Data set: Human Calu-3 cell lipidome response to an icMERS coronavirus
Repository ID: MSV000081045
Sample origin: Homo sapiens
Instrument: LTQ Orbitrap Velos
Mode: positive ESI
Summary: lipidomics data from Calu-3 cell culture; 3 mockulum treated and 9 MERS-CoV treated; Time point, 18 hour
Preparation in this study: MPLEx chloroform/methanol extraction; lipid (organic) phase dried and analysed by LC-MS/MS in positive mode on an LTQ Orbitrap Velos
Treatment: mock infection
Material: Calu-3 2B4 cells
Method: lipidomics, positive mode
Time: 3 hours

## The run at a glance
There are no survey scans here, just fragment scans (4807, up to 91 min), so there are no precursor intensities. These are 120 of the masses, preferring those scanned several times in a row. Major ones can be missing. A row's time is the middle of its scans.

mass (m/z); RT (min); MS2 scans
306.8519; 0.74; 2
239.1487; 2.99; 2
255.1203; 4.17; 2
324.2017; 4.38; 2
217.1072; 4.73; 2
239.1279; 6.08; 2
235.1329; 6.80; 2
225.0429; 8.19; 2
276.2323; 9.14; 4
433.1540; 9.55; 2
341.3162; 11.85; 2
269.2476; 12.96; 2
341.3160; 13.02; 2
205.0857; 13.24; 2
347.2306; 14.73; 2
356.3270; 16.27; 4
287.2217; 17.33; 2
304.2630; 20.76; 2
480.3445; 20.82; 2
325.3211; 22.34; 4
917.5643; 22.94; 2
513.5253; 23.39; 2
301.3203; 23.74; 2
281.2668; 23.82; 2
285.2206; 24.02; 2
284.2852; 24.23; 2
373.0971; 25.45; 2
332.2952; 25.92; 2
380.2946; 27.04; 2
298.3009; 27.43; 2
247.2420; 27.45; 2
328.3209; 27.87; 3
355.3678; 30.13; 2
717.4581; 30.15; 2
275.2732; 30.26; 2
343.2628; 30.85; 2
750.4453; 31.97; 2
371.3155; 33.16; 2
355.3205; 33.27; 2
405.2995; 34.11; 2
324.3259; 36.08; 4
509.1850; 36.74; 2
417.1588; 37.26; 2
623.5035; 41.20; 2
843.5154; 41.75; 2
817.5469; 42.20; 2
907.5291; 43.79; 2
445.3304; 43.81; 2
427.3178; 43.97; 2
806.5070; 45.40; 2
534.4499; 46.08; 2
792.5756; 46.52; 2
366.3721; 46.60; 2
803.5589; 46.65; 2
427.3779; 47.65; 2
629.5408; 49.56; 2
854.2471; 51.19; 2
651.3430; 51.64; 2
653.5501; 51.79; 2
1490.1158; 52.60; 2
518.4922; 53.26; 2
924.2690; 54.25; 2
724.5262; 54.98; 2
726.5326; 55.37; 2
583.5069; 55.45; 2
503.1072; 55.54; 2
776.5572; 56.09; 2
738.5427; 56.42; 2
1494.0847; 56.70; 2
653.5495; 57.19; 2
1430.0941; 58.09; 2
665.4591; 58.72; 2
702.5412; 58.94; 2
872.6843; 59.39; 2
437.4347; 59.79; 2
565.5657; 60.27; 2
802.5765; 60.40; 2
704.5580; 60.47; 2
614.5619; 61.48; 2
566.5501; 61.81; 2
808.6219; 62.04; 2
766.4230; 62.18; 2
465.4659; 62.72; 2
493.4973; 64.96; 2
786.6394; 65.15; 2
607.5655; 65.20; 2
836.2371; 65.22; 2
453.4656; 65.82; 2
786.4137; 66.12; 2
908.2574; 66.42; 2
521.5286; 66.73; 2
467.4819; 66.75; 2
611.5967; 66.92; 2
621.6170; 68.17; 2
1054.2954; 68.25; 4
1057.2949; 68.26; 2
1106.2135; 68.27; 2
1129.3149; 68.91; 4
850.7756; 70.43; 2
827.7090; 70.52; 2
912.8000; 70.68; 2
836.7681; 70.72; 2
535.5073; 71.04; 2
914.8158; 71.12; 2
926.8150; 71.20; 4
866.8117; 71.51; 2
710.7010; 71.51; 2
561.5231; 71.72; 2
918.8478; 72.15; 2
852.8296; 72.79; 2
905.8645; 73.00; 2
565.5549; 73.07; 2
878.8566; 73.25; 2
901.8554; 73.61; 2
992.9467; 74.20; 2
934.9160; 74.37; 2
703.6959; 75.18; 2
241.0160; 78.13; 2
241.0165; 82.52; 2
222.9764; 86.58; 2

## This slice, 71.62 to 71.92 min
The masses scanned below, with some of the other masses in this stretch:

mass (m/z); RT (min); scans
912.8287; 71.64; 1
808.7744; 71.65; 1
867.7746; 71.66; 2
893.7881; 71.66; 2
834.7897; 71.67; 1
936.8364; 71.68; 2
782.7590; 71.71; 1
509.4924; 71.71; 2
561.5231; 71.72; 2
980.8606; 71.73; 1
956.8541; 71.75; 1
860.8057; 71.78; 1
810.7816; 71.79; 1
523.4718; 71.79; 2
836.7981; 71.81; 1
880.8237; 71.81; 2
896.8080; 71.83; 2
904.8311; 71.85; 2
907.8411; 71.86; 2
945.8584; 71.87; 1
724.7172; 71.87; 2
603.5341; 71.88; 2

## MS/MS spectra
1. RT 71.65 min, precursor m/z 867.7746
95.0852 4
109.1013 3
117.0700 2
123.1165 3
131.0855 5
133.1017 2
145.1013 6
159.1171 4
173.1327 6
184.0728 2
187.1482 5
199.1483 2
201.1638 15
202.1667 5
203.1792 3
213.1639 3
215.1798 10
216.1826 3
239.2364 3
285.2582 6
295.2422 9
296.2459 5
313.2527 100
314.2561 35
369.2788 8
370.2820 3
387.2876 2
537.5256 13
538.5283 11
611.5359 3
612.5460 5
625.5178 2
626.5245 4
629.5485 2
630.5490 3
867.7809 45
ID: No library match. No confident formula. Fragments with one fitting formula: 173.1327 C13H17+, 145.1013 C11H13+.

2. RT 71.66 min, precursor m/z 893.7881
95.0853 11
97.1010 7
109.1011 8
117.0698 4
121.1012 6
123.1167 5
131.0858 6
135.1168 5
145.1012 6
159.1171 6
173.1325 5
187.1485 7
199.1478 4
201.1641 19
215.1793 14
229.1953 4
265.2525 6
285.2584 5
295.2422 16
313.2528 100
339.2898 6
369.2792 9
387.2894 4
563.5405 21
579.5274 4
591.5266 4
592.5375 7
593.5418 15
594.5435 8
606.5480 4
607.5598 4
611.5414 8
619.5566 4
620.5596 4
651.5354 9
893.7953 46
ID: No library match. No confident formula. Fragments with one fitting formula: 159.1171 C12H15+, 145.1012 C11H13+, 135.1168 C10H15+, 131.0858 C10H11+, 121.1012 C9H13+, 109.1011 C8H13+, 97.1010 C7H13+, 95.0853 C7H11+.

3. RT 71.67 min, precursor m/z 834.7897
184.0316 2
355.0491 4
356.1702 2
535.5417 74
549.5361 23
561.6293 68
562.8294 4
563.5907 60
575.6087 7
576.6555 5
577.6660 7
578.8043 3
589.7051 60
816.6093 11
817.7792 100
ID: Tentative composition C53H104NO5+.

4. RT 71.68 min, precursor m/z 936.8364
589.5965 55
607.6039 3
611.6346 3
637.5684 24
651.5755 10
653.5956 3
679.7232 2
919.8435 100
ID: Tentative composition C61H110NO5+. A better scan would help confirm this.

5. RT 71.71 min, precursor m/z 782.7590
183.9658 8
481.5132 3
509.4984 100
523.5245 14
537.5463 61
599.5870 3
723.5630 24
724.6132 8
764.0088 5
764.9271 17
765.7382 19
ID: Tentative composition C49H100NO5+. A better scan would help confirm this.

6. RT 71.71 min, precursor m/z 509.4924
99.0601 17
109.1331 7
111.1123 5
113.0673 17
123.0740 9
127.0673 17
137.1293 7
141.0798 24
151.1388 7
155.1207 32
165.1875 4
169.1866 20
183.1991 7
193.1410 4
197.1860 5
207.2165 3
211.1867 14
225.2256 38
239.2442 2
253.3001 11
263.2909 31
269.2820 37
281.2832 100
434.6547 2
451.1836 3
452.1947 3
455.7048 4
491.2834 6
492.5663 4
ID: Tentative composition C33H65O3+.

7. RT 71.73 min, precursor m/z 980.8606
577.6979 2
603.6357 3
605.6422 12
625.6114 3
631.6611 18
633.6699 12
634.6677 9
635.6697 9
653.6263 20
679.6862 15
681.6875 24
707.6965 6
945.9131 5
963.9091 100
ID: Tentative composition C63H114NO6+.

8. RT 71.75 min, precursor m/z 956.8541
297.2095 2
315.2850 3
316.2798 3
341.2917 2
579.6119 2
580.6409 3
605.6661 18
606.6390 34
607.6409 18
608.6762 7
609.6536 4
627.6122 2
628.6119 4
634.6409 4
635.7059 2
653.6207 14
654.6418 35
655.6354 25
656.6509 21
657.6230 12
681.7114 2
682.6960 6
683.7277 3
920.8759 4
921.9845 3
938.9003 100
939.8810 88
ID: Tentative composition C61H112NO6+. What was isolated is the M+2 isotope of that ion.

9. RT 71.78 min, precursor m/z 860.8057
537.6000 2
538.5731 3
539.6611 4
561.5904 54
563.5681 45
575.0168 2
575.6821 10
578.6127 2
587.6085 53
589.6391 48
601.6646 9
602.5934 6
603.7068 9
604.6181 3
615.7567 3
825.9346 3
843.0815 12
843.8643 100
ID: Tentative composition C55H106NO5+. A better scan would help confirm this.

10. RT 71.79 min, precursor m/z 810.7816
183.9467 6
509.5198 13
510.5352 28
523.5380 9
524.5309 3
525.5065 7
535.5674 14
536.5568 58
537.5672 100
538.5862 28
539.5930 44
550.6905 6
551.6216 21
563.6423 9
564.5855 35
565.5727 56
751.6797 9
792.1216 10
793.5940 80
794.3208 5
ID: Tentative composition C51H102NO5+. What was isolated is the M+2 isotope of that ion.

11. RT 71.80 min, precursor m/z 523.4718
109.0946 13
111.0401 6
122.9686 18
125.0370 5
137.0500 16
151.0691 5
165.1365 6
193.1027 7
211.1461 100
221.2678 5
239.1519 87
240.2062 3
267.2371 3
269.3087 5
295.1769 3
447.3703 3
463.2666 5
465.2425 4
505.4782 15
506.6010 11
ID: The ion is C33H63O4+. A better scan would help confirm this.

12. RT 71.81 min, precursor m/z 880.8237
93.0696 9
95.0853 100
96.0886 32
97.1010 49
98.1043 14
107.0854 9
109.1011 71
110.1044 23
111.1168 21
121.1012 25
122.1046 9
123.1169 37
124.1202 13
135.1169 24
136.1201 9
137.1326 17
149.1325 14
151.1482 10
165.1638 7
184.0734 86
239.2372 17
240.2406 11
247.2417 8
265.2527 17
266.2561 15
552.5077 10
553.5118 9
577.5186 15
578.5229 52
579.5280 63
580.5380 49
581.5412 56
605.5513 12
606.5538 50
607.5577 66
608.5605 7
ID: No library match. No confident formula. Fragments with one fitting formula: 165.1638 C12H21+, 151.1482 C11H19+, 149.1325 C11H17+, 137.1326 C10H17+, 135.1169 C10H15+, 123.1169 C9H15+, 121.1012 C9H13+, 111.1168 C8H15+, 109.1011 C8H13+, 107.0854 C8H11+, 97.1010 C7H13+, 95.0853 C7H11+, 93.0696 C7H9+.

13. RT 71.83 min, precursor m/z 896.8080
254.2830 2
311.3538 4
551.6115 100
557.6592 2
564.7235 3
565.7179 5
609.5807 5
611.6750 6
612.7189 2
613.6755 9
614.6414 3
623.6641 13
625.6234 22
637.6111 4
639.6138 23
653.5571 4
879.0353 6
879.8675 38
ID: Tentative composition C58H106NO5+. A better scan would help confirm this. Estimated probability 0.72.
Peak formulas, by exact mass: 637.6111: C41H81O4+ | 609.5807: C39H77O4+ | 551.6115: C38H79O+

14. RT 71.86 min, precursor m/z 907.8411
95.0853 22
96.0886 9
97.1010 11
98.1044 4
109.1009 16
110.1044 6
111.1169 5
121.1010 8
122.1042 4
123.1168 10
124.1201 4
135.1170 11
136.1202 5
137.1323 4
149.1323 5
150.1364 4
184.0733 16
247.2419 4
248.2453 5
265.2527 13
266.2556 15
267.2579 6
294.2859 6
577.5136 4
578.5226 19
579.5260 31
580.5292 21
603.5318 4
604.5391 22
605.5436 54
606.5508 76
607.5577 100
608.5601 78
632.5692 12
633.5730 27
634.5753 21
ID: The ion is C56H111N2O6+. Another ion of the same compound would help confirm this.

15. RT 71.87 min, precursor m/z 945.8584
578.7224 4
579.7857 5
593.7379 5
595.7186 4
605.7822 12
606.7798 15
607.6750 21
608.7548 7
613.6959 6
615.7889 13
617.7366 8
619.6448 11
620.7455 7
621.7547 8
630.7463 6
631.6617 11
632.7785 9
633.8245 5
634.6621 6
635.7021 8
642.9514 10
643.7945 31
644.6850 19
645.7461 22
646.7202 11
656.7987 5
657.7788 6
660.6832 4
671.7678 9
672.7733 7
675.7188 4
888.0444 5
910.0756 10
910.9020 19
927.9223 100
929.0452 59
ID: The ion is C59H113N2O6+. Another ion of the same compound would help confirm this.

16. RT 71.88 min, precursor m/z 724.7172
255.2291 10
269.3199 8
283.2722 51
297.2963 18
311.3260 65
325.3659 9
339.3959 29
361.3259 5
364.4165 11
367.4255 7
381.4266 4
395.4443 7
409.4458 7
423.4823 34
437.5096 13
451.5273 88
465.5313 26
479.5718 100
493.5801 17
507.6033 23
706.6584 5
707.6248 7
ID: Tentative composition C46H94NO4+.

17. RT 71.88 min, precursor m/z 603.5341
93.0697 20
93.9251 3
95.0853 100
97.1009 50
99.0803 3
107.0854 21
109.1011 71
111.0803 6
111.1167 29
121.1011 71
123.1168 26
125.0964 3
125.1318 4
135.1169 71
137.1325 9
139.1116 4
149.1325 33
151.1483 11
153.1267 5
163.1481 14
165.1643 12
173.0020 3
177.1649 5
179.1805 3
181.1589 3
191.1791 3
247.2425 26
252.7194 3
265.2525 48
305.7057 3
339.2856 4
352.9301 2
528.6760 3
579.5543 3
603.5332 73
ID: The ion is C39H71O4+. Estimated probability 1.00. Likely class: Glycerolipids.
Peak formulas, by exact mass: 603.5332: precursor | 265.2525: C18H33O+ | 247.2425: C18H31+ | 165.1643: C12H21+ | 163.1481: C12H19+ | 153.1267: C10H17O+ | 151.1483: C11H19+ | 149.1325: C11H17+ | 137.1325: C10H17+ | 135.1169: C10H15+ | 123.1168: C9H15+ | 121.1011: C9H13+ | 111.1167: C8H15+ | 111.0803: C7H11O+ | 109.1011: C8H13+ | 107.0854: C8H11+ | 97.1009: C7H13+ | 95.0853: C7H11+ | 93.0697: C7H9+

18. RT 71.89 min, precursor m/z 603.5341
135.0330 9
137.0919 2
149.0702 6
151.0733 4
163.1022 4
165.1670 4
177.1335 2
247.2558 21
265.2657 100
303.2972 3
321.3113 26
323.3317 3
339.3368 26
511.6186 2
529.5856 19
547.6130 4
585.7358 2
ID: The ion is C39H71O4+. A better scan would help confirm this.

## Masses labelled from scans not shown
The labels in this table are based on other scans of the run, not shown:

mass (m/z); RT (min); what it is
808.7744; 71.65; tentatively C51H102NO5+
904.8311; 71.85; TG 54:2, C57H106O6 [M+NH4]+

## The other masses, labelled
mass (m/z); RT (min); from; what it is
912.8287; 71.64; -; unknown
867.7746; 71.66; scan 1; unknown
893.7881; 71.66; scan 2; unknown
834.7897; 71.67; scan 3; tentatively C53H104NO5+
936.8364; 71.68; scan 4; tentatively C61H110NO5+
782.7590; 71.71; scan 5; tentatively C49H100NO5+
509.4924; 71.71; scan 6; tentatively C33H65O3+
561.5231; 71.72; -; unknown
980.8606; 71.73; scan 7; tentatively C63H114NO6+
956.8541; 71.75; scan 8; perhaps an isotope peak of C61H112NO6+
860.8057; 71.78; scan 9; tentatively C55H106NO5+
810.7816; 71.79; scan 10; perhaps an isotope peak of C51H102NO5+
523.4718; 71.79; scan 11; probably C33H63O4+
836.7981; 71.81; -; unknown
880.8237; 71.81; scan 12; unknown
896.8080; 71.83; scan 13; tentatively C58H106NO5+
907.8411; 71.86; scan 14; probably C56H111N2O6+
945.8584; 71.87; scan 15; probably C59H113N2O6+
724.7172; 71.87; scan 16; tentatively C46H94NO4+
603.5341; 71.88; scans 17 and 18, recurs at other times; C39H71O4+ (perhaps background, or a peak's tail)